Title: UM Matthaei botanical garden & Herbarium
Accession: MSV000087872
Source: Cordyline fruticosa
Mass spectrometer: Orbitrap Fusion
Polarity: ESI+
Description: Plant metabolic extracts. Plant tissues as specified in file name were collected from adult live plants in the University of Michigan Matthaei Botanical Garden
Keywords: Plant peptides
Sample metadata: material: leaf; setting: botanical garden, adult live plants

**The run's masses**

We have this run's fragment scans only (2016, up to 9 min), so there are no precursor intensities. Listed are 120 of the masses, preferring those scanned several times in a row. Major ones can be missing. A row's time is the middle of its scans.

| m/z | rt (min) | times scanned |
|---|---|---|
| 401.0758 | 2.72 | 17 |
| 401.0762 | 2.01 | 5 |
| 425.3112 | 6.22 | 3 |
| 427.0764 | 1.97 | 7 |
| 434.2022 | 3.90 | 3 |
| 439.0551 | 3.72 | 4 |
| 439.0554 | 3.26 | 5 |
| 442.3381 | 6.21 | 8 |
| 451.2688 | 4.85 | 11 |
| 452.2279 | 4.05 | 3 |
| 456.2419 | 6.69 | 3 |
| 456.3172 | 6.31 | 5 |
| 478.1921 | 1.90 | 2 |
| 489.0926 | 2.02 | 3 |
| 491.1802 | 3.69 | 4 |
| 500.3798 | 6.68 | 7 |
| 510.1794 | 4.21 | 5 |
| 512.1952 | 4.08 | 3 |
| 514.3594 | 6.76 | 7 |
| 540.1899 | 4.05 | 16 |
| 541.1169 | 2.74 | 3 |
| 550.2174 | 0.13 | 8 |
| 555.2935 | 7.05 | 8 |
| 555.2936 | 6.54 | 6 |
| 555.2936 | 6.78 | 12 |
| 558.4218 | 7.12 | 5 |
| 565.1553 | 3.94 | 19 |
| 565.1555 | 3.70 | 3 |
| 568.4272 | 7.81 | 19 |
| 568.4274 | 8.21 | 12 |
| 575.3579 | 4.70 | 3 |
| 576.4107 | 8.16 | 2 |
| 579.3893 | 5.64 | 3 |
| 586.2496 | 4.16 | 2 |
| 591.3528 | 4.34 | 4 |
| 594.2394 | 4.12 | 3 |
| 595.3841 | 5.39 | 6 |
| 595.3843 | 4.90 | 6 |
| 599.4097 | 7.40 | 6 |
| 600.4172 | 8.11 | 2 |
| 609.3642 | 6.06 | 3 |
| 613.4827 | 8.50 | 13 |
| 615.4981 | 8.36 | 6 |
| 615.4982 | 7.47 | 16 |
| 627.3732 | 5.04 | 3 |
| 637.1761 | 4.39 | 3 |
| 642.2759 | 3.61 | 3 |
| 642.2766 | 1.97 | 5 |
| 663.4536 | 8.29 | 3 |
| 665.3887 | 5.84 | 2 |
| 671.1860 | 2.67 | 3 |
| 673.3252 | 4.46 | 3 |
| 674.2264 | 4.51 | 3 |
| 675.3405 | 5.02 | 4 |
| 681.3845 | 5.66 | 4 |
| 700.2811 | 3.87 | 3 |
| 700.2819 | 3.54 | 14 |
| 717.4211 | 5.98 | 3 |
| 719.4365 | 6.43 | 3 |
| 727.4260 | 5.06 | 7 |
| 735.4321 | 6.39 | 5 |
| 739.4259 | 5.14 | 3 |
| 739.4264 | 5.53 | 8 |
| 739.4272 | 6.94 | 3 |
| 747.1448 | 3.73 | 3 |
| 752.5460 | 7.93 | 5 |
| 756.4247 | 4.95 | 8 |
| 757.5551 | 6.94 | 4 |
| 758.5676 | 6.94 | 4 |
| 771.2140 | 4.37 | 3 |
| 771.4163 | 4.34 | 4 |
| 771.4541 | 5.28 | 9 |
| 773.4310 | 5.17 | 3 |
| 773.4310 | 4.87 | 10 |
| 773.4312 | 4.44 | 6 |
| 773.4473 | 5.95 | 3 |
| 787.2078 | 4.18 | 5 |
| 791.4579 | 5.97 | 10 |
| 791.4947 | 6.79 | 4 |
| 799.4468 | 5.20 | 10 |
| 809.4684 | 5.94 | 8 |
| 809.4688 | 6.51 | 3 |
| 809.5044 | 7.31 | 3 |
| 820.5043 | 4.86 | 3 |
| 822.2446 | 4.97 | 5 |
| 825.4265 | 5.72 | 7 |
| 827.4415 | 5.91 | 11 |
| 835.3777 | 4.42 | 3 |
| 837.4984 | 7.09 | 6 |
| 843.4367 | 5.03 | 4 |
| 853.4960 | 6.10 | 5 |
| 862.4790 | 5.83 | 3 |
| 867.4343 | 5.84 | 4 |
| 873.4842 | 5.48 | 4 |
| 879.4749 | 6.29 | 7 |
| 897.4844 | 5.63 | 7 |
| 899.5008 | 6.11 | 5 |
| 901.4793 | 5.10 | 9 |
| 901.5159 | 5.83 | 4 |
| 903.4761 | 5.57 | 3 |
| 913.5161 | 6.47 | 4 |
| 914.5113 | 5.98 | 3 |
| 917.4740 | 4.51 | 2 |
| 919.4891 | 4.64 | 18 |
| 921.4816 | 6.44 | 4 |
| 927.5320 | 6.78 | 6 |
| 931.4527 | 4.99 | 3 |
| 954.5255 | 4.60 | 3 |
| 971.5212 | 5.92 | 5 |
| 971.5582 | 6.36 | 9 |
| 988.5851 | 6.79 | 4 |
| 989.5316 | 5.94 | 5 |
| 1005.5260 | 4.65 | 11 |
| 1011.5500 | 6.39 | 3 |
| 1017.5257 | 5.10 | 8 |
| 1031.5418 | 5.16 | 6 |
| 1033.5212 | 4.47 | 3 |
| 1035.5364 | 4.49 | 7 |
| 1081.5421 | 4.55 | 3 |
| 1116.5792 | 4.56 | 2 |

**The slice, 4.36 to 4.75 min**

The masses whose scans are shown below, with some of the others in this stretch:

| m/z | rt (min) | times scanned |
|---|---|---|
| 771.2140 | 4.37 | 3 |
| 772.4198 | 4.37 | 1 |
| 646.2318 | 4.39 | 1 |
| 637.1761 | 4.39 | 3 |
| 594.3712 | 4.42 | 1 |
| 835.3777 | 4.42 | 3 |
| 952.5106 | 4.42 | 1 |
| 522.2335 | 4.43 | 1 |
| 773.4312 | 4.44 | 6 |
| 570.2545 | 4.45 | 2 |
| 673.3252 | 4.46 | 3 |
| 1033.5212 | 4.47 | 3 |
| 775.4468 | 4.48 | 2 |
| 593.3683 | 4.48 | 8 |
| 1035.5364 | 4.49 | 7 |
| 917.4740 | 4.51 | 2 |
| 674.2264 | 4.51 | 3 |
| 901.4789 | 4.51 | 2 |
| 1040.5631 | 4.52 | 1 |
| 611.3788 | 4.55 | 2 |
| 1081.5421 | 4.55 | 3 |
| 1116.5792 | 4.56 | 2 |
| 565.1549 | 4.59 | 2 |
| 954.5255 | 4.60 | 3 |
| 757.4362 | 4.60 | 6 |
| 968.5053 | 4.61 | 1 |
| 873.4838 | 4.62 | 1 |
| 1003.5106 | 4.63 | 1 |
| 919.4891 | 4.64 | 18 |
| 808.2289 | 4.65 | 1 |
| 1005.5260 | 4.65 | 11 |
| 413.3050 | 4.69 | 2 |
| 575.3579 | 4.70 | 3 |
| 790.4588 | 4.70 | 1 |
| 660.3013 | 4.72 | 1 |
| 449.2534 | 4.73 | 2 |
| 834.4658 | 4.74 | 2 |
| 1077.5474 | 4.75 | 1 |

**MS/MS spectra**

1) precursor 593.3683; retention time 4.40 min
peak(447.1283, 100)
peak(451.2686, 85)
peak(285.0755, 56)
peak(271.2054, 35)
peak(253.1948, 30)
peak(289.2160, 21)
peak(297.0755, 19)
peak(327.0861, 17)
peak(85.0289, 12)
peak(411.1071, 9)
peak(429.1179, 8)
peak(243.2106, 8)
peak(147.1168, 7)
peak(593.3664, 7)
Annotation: Tentative composition C33H53O9+. Confidence 0.51.
Peak assignments: 593.3664 C33H53O9+ precursor; 451.2686 C25H39O7+; 297.0755 C17H13O5+; 289.2160 C19H29O2+; 285.0755 C16H13O5+; 271.2054 C19H27O+; 253.1948 C19H25+; 243.2106 C18H27+; 147.1168 C11H15+; 85.0289 C4H5O2+

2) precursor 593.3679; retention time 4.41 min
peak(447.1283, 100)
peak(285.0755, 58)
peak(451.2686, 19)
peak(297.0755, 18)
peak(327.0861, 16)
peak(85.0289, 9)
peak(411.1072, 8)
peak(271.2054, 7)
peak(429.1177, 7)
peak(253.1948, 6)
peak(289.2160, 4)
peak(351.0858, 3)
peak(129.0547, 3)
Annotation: Tentative composition C33H53O9+.

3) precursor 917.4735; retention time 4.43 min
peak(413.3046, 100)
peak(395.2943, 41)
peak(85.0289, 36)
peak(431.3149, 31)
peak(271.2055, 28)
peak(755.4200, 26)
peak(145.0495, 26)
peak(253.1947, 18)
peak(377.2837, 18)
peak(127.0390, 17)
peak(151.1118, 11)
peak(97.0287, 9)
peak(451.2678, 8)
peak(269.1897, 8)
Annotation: Composition C45H73O19+; not identified further. Confidence 1.00. Likely class: Steroids and steroid derivatives.
Peak assignments: 755.4200 C39H63O14+; 451.2678 C25H39O7+; 431.3149 C27H43O4+; 413.3046 C27H41O3+; 395.2943 C27H39O2+; 377.2837 C27H37O+; 271.2055 C19H27O+; 269.1897 C19H25O+; 253.1947 C19H25+; 151.1118 C10H15O+; 145.0495 C6H9O4+; 97.0287 C5H5O2+; 85.0289 C4H5O2+

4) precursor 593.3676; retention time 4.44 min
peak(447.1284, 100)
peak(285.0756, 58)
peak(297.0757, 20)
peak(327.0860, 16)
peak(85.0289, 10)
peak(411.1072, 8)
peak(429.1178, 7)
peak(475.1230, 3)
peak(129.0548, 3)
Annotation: Tentative composition C33H53O9+.

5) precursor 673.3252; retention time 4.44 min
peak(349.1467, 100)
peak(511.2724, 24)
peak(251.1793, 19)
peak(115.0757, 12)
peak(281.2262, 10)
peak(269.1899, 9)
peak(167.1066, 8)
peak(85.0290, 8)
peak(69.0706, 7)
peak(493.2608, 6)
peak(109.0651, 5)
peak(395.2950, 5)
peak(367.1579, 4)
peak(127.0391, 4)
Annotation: Tentative composition C33H53O12S+. Confidence 0.65.
Peak assignments: 511.2724 C27H43O7S+; 493.2608 C27H41O6S+; 395.2950 C27H39O2+; 349.1467 C19H25O4S+; 281.2262 C21H29+; 269.1899 C19H25O+; 251.1793 C19H23+; 167.1066 C10H15O2+; 115.0757 C6H11O2+; 109.0651 C7H9O+; 85.0290 C4H5O2+; 69.0706 C5H9+

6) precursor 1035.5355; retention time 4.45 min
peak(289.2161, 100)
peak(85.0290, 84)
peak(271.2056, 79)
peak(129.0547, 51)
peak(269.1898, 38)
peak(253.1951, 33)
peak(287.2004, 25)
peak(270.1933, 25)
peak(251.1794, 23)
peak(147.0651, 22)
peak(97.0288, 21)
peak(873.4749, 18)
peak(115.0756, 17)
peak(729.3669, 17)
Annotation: Composition C50H83O22+; not identified further. Confidence 1.00. Likely class: Steroids and steroid derivatives.
Peak assignments: 729.3669 C36H57O15+; 289.2161 C19H29O2+; 287.2004 C19H27O2+; 271.2056 C19H27O+; 269.1898 C19H25O+; 253.1951 C19H25+; 251.1794 C19H23+; 147.0651 C6H11O4+; 129.0547 C6H9O3+; 115.0756 C6H11O2+; 97.0288 C5H5O2+; 85.0290 C4H5O2+

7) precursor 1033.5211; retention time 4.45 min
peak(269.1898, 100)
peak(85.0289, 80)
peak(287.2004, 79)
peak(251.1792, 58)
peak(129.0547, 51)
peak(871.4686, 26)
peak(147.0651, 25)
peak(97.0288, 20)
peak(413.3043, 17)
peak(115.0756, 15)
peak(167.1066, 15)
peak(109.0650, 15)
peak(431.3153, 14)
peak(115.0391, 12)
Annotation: Composition C50H81O22+; not identified further. Confidence 1.00. Likely class: Steroids and steroid derivatives.
Peak assignments: 871.4686 C44H71O17+; 431.3153 C27H43O4+; 413.3043 C27H41O3+; 287.2004 C19H27O2+; 269.1898 C19H25O+; 251.1792 C19H23+; 167.1066 C10H15O2+; 147.0651 C6H11O4+; 129.0547 C6H9O3+; 115.0756 C6H11O2+; 115.0391 C5H7O3+; 109.0650 C7H9O+; 97.0288 C5H5O2+; 85.0289 C4H5O2+

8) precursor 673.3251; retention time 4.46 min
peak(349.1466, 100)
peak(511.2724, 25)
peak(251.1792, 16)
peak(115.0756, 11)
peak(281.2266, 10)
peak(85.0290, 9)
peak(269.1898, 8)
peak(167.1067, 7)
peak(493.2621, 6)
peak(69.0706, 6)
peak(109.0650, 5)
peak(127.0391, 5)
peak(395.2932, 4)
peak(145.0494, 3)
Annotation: Tentative composition C33H53O12S+. Confidence 0.65.
Peak assignments: 511.2724 C27H43O7S+; 493.2621 C27H41O6S+; 395.2932 C27H39O2+; 349.1466 C19H25O4S+; 281.2266 C21H29+; 269.1898 C19H25O+; 251.1792 C19H23+; 167.1067 C10H15O2+; 115.0756 C6H11O2+; 109.0650 C7H9O+; 85.0290 C4H5O2+; 69.0706 C5H9+

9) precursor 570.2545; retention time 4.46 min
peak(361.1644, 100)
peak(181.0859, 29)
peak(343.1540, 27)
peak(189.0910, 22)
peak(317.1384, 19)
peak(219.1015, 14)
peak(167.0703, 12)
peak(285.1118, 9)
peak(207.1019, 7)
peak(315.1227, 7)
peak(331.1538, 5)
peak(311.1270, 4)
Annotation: [M+NH4]+ of C27H36O12; a weak lead is COc1cc(C2Oc3c(OC)cc(CCCO)cc3C2COC2OC(CO)C(O)C(O)C2O)cc(OC)c1O or something close to it. Confidence 0.52. Likely class: 2-arylbenzofuran flavonoids.
Peak assignments: 361.1644 C20H25O6+; 343.1540 C20H23O5+; 331.1538 C19H23O5+; 317.1384 C18H21O5+; 315.1227 C18H19O5+; 311.1270 C19H19O4+; 285.1118 C17H17O4+; 219.1015 C13H15O3+; 207.1019 C12H15O3+; 189.0910 C12H13O2+; 181.0859 C10H13O3+; 167.0703 C9H11O3+

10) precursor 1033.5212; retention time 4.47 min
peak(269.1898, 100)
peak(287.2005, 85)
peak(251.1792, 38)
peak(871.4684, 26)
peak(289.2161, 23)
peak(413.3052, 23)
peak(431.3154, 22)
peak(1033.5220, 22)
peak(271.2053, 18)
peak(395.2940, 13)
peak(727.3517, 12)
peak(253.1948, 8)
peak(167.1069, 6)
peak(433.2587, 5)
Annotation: [M+H-H2O]+ of C50H82O23; a weak lead is CC(CCC1(O)OC2CC3C4CC=C5CC(O)CC(OC6OC(C)C(O)C(OC7OCC(O)C(O)C7O)C6OC6OC(CO)C(O)C(O)C6O)C5(C)C4CCC3(C)C2C1C)COC1OC(CO)C(O)C(O)C1O or something close to it. Confidence 0.50. Likely class: Steroids and steroid derivatives.
Peak assignments: 1033.5220 C50H81O22+ precursor; 871.4684 C44H71O17+; 727.3517 C36H55O15+; 433.2587 C25H37O6+; 431.3154 C27H43O4+; 413.3052 C27H41O3+; 395.2940 C27H39O2+; 289.2161 C19H29O2+; 287.2005 C19H27O2+; 271.2053 C19H27O+; 269.1898 C19H25O+; 253.1948 C19H25+; 251.1792 C19H23+; 167.1069 C10H15O2+

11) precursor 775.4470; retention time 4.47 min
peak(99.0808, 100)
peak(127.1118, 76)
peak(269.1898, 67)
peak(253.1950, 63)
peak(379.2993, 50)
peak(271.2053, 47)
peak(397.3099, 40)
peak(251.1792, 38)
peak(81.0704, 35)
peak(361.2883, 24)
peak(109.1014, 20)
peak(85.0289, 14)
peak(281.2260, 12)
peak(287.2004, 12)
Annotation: Likely formula C39H66O15 ([M+H]+, ion C39H67O15+). Confidence 0.94. Likely class: Steroids and steroid derivatives.
Peak assignments: 397.3099 C27H41O2+; 379.2993 C27H39O+; 361.2883 C27H37+; 287.2004 C19H27O2+; 281.2260 C21H29+; 271.2053 C19H27O+; 269.1898 C19H25O+; 253.1950 C19H25+; 251.1792 C19H23+; 127.1118 C8H15O+; 109.1014 C8H13+; 99.0808 C6H11O+; 85.0289 C4H5O2+; 81.0704 C6H9+

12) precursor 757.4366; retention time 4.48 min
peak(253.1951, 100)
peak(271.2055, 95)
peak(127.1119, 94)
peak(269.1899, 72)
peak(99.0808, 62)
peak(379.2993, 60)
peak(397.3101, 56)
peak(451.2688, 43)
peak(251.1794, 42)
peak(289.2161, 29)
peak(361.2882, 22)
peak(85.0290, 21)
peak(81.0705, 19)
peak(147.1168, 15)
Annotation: Likely formula C39H64O14 ([M+H]+, ion C39H65O14+). Confidence 0.72. Likely class: Steroids and steroid derivatives.
Peak assignments: 451.2688 C25H39O7+; 397.3101 C27H41O2+; 379.2993 C27H39O+; 361.2882 C27H37+; 289.2161 C19H29O2+; 271.2055 C19H27O+; 269.1899 C19H25O+; 253.1951 C19H25+; 251.1794 C19H23+; 147.1168 C11H15+; 127.1119 C8H15O+; 99.0808 C6H11O+; 85.0290 C4H5O2+; 81.0705 C6H9+

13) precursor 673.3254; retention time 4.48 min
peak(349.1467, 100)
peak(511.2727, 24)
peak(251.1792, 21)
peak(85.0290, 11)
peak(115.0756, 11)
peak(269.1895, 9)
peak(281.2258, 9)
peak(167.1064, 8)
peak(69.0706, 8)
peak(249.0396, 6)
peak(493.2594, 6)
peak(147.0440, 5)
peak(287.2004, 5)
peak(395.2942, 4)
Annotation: Tentative composition C33H53O12S+. Confidence 0.65.
Peak assignments: 511.2727 C27H43O7S+; 493.2594 C30H37O6+; 395.2942 C27H39O2+; 349.1467 C19H25O4S+; 287.2004 C19H27O2+; 281.2258 C21H29+; 269.1895 C19H25O+; 251.1792 C19H23+; 249.0396 C12H9O6+; 167.1064 C10H15O2+; 147.0440 C9H7O2+; 115.0756 C6H11O2+; 85.0290 C4H5O2+; 69.0706 C5H9+

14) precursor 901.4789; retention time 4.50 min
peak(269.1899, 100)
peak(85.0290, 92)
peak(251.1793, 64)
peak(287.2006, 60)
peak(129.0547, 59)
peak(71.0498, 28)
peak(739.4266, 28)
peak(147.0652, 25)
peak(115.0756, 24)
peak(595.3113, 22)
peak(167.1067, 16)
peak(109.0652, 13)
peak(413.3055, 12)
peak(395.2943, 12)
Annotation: Likely formula C45H72O18 ([M+H]+, ion C45H73O18+). Confidence 0.85. Likely class: Steroids and steroid derivatives.
Peak assignments: 739.4266 C39H63O13+; 595.3113 C31H47O11+; 413.3055 C27H41O3+; 395.2943 C27H39O2+; 287.2006 C19H27O2+; 269.1899 C19H25O+; 251.1793 C19H23+; 167.1067 C10H15O2+; 147.0652 C6H11O4+; 129.0547 C6H9O3+; 115.0756 C6H11O2+; 109.0652 C7H9O+; 85.0290 C4H5O2+; 71.0498 C4H7O+

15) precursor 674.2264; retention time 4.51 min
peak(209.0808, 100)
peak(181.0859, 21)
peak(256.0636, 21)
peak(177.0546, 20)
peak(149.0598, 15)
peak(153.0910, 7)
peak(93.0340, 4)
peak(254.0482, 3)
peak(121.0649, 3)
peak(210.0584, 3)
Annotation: Tentative composition C33H40NO12S+. Confidence 0.71.
Peak assignments: 256.0636 C11H14NO4S+; 209.0808 C11H13O4+; 181.0859 C10H13O3+; 177.0546 C10H9O3+; 153.0910 C9H13O2+; 149.0598 C9H9O2+; 93.0340 C6H5O+

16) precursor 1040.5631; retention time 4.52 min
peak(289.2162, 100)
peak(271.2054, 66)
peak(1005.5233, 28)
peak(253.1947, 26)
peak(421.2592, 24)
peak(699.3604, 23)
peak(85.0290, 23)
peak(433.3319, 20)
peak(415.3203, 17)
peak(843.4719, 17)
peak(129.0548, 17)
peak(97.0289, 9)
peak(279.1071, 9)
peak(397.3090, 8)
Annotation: Likely formula C49H82O22 ([M+NH4]+, ion C49H86NO22+). Confidence 0.81. Likely class: Steroids and steroid derivatives.
Peak assignments: 1005.5233 C49H81O21+ (loss of H2O + NH3); 843.4719 C43H71O16+; 699.3604 C35H55O14+; 433.3319 C27H45O4+; 421.2592 C24H37O6+; 415.3203 C27H43O3+; 397.3090 C27H41O2+; 289.2162 C19H29O2+; 279.1071 C11H19O8+; 271.2054 C19H27O+; 253.1947 C19H25+; 129.0548 C6H9O3+; 97.0289 C5H5O2+; 85.0290 C4H5O2+

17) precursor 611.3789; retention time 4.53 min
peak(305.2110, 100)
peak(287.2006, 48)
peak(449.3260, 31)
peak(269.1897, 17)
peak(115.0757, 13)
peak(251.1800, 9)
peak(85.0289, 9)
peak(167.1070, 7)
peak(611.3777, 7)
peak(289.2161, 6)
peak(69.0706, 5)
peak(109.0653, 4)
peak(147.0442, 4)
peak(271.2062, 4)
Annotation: Likely formula C33H54O10 ([M+H]+, ion C33H55O10+). Confidence 0.86. Likely class: Steroids and steroid derivatives.
Peak assignments: 611.3777 C33H55O10+ precursor; 449.3260 C27H45O5+; 305.2110 C19H29O3+; 289.2161 C19H29O2+; 287.2006 C19H27O2+; 269.1897 C19H25O+; 251.1800 C19H23+; 167.1070 C10H15O2+; 147.0442 C9H7O2+; 115.0757 C6H11O2+; 109.0653 C7H9O+; 85.0289 C4H5O2+; 69.0706 C5H9+

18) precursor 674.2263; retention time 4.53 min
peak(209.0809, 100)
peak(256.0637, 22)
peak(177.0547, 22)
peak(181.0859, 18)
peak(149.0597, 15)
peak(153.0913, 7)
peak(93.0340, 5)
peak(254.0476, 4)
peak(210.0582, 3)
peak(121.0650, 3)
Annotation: Tentative composition C33H40NO12S+. Confidence 0.71.
Peak assignments: 256.0637 C11H14NO4S+; 209.0809 C11H13O4+; 181.0859 C10H13O3+; 177.0547 C10H9O3+; 153.0913 C9H13O2+; 149.0597 C9H9O2+; 93.0340 C6H5O+

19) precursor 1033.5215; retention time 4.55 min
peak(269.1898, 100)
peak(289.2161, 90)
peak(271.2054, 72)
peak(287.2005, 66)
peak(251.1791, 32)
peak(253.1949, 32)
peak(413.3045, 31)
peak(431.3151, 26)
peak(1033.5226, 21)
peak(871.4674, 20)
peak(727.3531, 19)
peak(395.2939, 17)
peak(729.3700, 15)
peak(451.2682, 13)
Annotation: [M+H-H2O]+ of C50H82O23; a weak lead is CC(CCC1(O)OC2CC3C4CC=C5CC(O)CC(OC6OC(C)C(O)C(OC7OCC(O)C(O)C7O)C6OC6OC(CO)C(O)C(O)C6O)C5(C)C4CCC3(C)C2C1C)COC1OC(CO)C(O)C(O)C1O or something close to it. Confidence 0.50. Likely class: Steroids and steroid derivatives.
Peak assignments: 1033.5226 C50H81O22+ precursor; 871.4674 C44H71O17+; 729.3700 C36H57O15+; 727.3531 C36H55O15+; 451.2682 C25H39O7+; 431.3151 C27H43O4+; 413.3045 C27H41O3+; 395.2939 C27H39O2+; 289.2161 C19H29O2+; 287.2005 C19H27O2+; 271.2054 C19H27O+; 269.1898 C19H25O+; 253.1949 C19H25+; 251.1791 C19H23+

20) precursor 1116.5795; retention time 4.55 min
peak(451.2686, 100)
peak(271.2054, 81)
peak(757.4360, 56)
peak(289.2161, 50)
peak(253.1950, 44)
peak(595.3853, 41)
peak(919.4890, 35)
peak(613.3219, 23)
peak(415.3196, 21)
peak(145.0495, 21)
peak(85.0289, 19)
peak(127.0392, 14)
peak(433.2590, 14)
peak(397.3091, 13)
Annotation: [M+NH4]+ of C51H86O25; a weak lead is CC(CCC1(O)OC2CC3C4CCC5CC(OC6OC(CO)C(OC7OC(CO)C(O)C(O)C7OC7OC(CO)C(O)C(O)C7O)C(O)C6O)C(O)CC5(C)C4CCC3(C)C2C1C)COC1OC(CO)C(O)C(O)C1O or something close to it. Confidence 0.50. Likely class: Steroids and steroid derivatives.
Peak assignments: 919.4890 C45H75O19+; 757.4360 C39H65O14+; 451.2686 C25H39O7+; 433.2590 C25H37O6+; 415.3196 C27H43O3+; 397.3091 C27H41O2+; 289.2161 C19H29O2+; 271.2054 C19H27O+; 253.1950 C19H25+; 145.0495 C6H9O4+; 85.0289 C4H5O2+

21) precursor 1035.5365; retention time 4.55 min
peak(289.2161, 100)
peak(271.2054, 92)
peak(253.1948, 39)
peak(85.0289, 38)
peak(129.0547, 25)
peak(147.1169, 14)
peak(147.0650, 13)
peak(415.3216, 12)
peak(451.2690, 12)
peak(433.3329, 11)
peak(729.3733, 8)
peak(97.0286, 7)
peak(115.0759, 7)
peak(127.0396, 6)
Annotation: [M+H]+ of C50H82O22; a weak lead is coreajaponins A, CC(CCC1(O)OC2CC3C4CC=C5CC(OC6OC(CO)C(OC7OCC(O)C(O)C7O)C(O)C6OC6OC(C)C(O)C(O)C6O)CCC5(C)C4CCC3(C)C2C1C)COC1OC(CO)C(O)C(O)C1O or something close to it. Confidence 0.52. Likely class: Steroids and steroid derivatives.
Peak assignments: 451.2690 C25H39O7+; 433.3329 C27H45O4+; 415.3216 C27H43O3+; 289.2161 C19H29O2+; 271.2054 C19H27O+; 253.1948 C19H25+; 147.1169 C11H15+; 147.0650 C6H11O4+; 129.0547 C6H9O3+; 115.0759 C6H11O2+; 97.0286 C5H5O2+; 85.0289 C4H5O2+

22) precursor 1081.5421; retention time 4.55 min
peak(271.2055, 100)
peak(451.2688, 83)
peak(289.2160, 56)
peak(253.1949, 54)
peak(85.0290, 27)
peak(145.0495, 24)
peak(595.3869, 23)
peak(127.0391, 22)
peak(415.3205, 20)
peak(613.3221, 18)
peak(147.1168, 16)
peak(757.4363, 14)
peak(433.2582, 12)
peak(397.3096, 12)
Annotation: Comes out with scan 20, and together they fit one molecule, C51H86O25, as [M+NH4]+ there and [M+H-H2O]+ here. That would make the ion C51H85O24+.
Peak assignments: 757.4363 C39H65O14+; 613.3221 C31H49O12+; 595.3869 C33H55O9+; 451.2688 C25H39O7+; 433.2582 C25H37O6+; 415.3205 C27H43O3+; 397.3096 C27H41O2+; 289.2160 C19H29O2+; 271.2055 C19H27O+; 253.1949 C19H25+; 147.1168 C11H15+; 145.0495 C6H9O4+; 85.0290 C4H5O2+

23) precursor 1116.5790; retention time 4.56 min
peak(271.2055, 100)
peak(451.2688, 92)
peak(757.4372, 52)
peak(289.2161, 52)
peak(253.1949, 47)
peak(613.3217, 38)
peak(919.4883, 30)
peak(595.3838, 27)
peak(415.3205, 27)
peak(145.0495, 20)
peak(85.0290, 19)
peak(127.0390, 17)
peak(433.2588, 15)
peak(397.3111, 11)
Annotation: [M+NH4]+ of C51H86O25; a weak lead is CC(CCC1(O)OC2CC3C4CCC5CC(OC6OC(CO)C(OC7OC(CO)C(O)C(O)C7OC7OC(CO)C(O)C(O)C7O)C(O)C6O)C(O)CC5(C)C4CCC3(C)C2C1C)COC1OC(CO)C(O)C(O)C1O or something close to it. Confidence 0.50. Likely class: Steroids and steroid derivatives.
Peak assignments: 919.4883 C45H75O19+; 757.4372 C39H65O14+; 451.2688 C25H39O7+; 433.2588 C25H37O6+; 415.3205 C27H43O3+; 397.3111 C27H41O2+; 289.2161 C19H29O2+; 271.2055 C19H27O+; 253.1949 C19H25+; 145.0495 C6H9O4+; 85.0290 C4H5O2+

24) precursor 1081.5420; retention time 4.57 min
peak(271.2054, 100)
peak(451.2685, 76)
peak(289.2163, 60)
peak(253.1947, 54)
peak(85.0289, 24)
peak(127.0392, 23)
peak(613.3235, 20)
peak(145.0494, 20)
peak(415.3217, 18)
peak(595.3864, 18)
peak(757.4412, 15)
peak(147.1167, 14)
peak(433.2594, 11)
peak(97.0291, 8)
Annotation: Comes out with scan 20, and the two masses fit one molecule, C51H86O25, as [M+NH4]+ there and [M+H-H2O]+ here. The ion is then C51H85O24+.
Peak assignments: 757.4412 C39H65O14+; 613.3235 C31H49O12+; 595.3864 C33H55O9+; 451.2685 C25H39O7+; 433.2594 C25H37O6+; 415.3217 C27H43O3+; 289.2163 C19H29O2+; 271.2054 C19H27O+; 253.1947 C19H25+; 147.1167 C11H15+; 145.0494 C6H9O4+; 97.0291 C5H5O2+; 85.0289 C4H5O2+

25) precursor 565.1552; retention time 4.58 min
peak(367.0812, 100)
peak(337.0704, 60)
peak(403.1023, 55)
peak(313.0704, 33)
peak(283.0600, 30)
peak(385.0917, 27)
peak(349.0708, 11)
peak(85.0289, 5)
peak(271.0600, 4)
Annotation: [M+H]+ of C26H28O14; a weak lead is O=c1cc(-c2ccc(O)cc2)oc2cc(OC3OC(CO)C(O)C(O)C3O)c(C3OCC(O)C(O)C3O)c(O)c12 or something close to it. Confidence 0.52. Likely class: Flavonoids.
Peak assignments: 403.1023 C20H19O9+; 385.0917 C20H17O8+; 367.0812 C20H15O7+; 337.0704 C19H13O6+; 313.0704 C17H13O6+; 283.0600 C16H11O5+; 271.0600 C15H11O5+; 85.0289 C4H5O2+

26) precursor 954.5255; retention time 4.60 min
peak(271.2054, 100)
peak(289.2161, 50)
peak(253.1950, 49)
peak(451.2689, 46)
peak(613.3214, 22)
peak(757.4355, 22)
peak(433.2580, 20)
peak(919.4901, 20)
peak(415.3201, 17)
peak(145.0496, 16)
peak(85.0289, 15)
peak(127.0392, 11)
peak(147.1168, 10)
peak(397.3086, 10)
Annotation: Losses from the precursor: H2O + NH3 to 919.4901. Small ions: 147.1168 C11H15+, 85.0289 C4H5O2+. No confident formula. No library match.

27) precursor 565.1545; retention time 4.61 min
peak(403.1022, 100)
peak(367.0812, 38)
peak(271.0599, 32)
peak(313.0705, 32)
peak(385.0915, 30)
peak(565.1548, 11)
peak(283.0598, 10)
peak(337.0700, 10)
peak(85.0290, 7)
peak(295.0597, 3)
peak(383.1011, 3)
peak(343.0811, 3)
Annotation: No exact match. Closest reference: Meloside A, O=c1cc(-c2ccc(O)cc2)oc2cc(O)c(C3OC(CO)C(O)C(O)C3OC3OC(CO)C(O)C(O)C3O)c(O)c12 ([M+H]+ 595.1657), shifted by -30.0106 (-CH2O). Formula C26H28O14, [M+H]+. The scaffold is a hypothesis.
Peak assignments: 565.1548 C26H29O14+ precursor; 403.1022 C20H19O9+; 385.0915 C20H17O8+; 367.0812 C20H15O7+; 337.0700 C19H13O6+; 313.0705 C17H13O6+; 295.0597 C17H11O5+; 283.0598 C16H11O5+; 271.0599 C15H11O5+; 85.0290 C4H5O2+

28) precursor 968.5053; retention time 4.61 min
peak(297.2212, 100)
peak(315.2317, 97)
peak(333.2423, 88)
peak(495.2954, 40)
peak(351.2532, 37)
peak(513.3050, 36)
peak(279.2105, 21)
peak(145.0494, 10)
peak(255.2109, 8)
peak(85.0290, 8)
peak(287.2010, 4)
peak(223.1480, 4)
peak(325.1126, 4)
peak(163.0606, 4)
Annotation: Tentative composition C45H78NO21+. Confidence 0.51.
Peak assignments: 513.3050 C27H45O9+; 495.2954 C27H43O8+; 351.2532 C21H35O4+; 333.2423 C21H33O3+; 315.2317 C21H31O2+; 297.2212 C21H29O+; 279.2105 C21H27+; 255.2109 C19H27+; 145.0494 C6H9O4+; 85.0290 C4H5O2+

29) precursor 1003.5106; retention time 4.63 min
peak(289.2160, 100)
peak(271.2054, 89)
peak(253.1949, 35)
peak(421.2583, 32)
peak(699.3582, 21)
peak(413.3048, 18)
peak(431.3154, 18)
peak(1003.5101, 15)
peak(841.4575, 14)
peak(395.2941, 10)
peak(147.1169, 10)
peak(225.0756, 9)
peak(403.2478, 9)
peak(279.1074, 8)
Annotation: [M+H-H2O]+ of C49H80O22; probably CC(CCC1(O)OC2CC3C4CC=C5CC(O)CC(OC6OCC(O)C(OC7OCC(O)C(O)C7O)C6OC6OC(C)C(O)C(O)C6O)C5(C)C4CCC3(C)C2C1C)COC1OC(CO)C(O)C(O)C1O or a near isomer. Confidence 0.73. Likely class: Steroids and steroid derivatives.
Peak assignments: 1003.5101 C49H79O21+ precursor; 841.4575 C43H69O16+; 699.3582 C35H55O14+; 431.3154 C27H43O4+; 421.2583 C24H37O6+; 413.3048 C27H41O3+; 403.2478 C24H35O5+; 395.2941 C27H39O2+; 289.2160 C19H29O2+; 279.1074 C11H19O8+; 271.2054 C19H27O+; 253.1949 C19H25+; 225.0756 C11H13O5+; 147.1169 C11H15+

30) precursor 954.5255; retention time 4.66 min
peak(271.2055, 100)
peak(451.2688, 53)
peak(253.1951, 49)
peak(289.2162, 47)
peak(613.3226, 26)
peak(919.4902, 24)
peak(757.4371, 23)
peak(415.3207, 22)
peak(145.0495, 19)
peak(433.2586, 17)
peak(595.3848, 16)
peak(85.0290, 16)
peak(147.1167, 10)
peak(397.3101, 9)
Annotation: Losses from the precursor: H2O + NH3 to 919.4902. Small ions: 147.1167 C11H15+, 85.0290 C4H5O2+. No confident formula. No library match.

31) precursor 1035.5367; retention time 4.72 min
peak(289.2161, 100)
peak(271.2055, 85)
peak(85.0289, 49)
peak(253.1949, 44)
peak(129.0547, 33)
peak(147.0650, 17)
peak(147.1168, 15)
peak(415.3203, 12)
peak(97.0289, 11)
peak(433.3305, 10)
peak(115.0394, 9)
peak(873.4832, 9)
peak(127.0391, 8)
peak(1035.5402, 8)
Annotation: [M+H]+ of C50H82O22; a weak lead is coreajaponins A, CC(CCC1(O)OC2CC3C4CC=C5CC(OC6OC(CO)C(OC7OCC(O)C(O)C7O)C(O)C6OC6OC(C)C(O)C(O)C6O)CCC5(C)C4CCC3(C)C2C1C)COC1OC(CO)C(O)C(O)C1O or something close to it. Confidence 0.52. Likely class: Steroids and steroid derivatives.
Peak assignments: 1035.5402 C50H83O22+ precursor; 873.4832 C44H73O17+; 433.3305 C27H45O4+; 415.3203 C27H43O3+; 289.2161 C19H29O2+; 271.2055 C19H27O+; 253.1949 C19H25+; 147.1168 C11H15+; 147.0650 C6H11O4+; 129.0547 C6H9O3+; 115.0394 C5H7O3+; 97.0289 C5H5O2+; 85.0289 C4H5O2+

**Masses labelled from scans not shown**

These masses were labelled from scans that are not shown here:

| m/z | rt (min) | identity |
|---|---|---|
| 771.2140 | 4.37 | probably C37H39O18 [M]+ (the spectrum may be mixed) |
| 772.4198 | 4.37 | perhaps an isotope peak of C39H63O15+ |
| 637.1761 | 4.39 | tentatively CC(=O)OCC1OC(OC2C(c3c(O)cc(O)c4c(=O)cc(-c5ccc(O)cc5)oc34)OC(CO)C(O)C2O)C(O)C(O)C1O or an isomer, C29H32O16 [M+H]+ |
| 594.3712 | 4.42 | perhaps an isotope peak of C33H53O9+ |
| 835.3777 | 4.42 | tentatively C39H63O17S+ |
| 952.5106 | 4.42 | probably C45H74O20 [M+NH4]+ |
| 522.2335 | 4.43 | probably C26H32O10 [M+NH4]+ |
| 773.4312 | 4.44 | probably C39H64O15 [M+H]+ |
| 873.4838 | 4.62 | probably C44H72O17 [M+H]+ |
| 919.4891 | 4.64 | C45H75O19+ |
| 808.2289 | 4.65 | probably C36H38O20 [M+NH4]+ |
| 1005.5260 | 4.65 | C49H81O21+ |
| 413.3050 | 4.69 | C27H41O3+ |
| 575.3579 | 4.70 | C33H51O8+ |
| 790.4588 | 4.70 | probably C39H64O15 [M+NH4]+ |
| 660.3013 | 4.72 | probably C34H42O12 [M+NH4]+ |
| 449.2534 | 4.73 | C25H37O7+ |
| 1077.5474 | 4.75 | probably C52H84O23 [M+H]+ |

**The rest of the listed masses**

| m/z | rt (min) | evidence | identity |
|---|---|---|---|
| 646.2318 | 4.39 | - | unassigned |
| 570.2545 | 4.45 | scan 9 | tentatively COc1cc(C2Oc3c(OC)cc(CCCO)cc3C2COC2OC(CO)C(O)C(O)C2O)cc(OC)c1O or an isomer, C27H36O12 [M+NH4]+ |
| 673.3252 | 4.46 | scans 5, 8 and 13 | tentatively C33H53O12S+ |
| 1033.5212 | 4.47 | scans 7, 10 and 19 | tentatively CC(CCC1(O)OC2CC3C4CC=C5CC(O)CC(OC6OC(C)C(O)C(OC7OCC(O)C(O)C7O)C6OC6OC(CO)C(O)C(O)C6O)C5(C)C4CCC3(C)C2C1C)COC1OC(CO)C(O)C(O)C1O or an isomer, C50H82O23 [M+H-H2O]+ |
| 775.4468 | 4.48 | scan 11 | probably C39H66O15 [M+H]+ |
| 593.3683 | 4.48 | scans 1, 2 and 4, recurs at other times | tentatively C33H53O9+ (perhaps background, or a peak's tail) |
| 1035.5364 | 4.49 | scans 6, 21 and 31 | tentatively coreajaponins A or an isomer, C50H82O22 [M+H]+ |
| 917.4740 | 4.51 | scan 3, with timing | probably [M+H-H2O]+ of the molecule that gives 952.5106 (C45H74O20) |
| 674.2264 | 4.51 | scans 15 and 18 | tentatively C33H40NO12S+ |
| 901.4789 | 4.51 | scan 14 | probably C45H72O18 [M+H]+ |
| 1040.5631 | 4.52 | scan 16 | probably C49H82O22 [M+NH4]+ |
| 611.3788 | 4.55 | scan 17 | probably C33H54O10 [M+H]+ |
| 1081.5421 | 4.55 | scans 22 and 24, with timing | probably [M+H-H2O]+ of the molecule that gives 1116.5792 (C51H86O25) |
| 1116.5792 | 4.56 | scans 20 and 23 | tentatively CC(CCC1(O)OC2CC3C4CCC5CC(OC6OC(CO)C(OC7OC(CO)C(O)C(O)C7OC7OC(CO)C(O)C(O)C7O)C(O)C6O)C(O)CC5(C)C4CCC3(C)C2C1C)COC1OC(CO)C(O)C(O)C1O or an isomer, C51H86O25 [M+NH4]+ |
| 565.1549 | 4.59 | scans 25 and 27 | tentatively O=c1cc(-c2ccc(O)cc2)oc2cc(OC3OC(CO)C(O)C(O)C3O)c(C3OCC(O)C(O)C3O)c(O)c12 or an isomer, C26H28O14 [M+H]+ |
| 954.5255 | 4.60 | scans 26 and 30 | unassigned |
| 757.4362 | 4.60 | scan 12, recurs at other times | probably C39H64O14 [M+H]+ (perhaps background, or a peak's tail) |
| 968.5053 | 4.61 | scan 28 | tentatively C45H78NO21+ |
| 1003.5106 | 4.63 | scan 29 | likely CC(CCC1(O)OC2CC3C4CC=C5CC(O)CC(OC6OCC(O)C(OC7OCC(O)C(O)C7O)C6OC6OC(C)C(O)C(O)C6O)C5(C)C4CCC3(C)C2C1C)COC1OC(CO)C(O)C(O)C1O or an isomer, C49H80O22 [M+H-H2O]+ |
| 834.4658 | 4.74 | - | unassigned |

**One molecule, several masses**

- At 4.42 min, 2 masses probably come from one molecule, C45H74O20: 952.5106 [M+NH4]+ and 917.4740 [M+H-H2O]+.
- At 4.56 min, 2 masses probably come from one molecule, tentatively CC(CCC1(O)OC2CC3C4CCC5CC(OC6OC(CO)C(OC7OC(CO)C(O)C(O)C7OC7OC(CO)C(O)C(O)C7O)C(O)C6O)C(O)CC5(C)C4CCC3(C)C2C1C)COC1OC(CO)C(O)C(O)C1O or an isomer (C51H86O25): 1116.5792 [M+NH4]+ and 1081.5421 [M+H-H2O]+.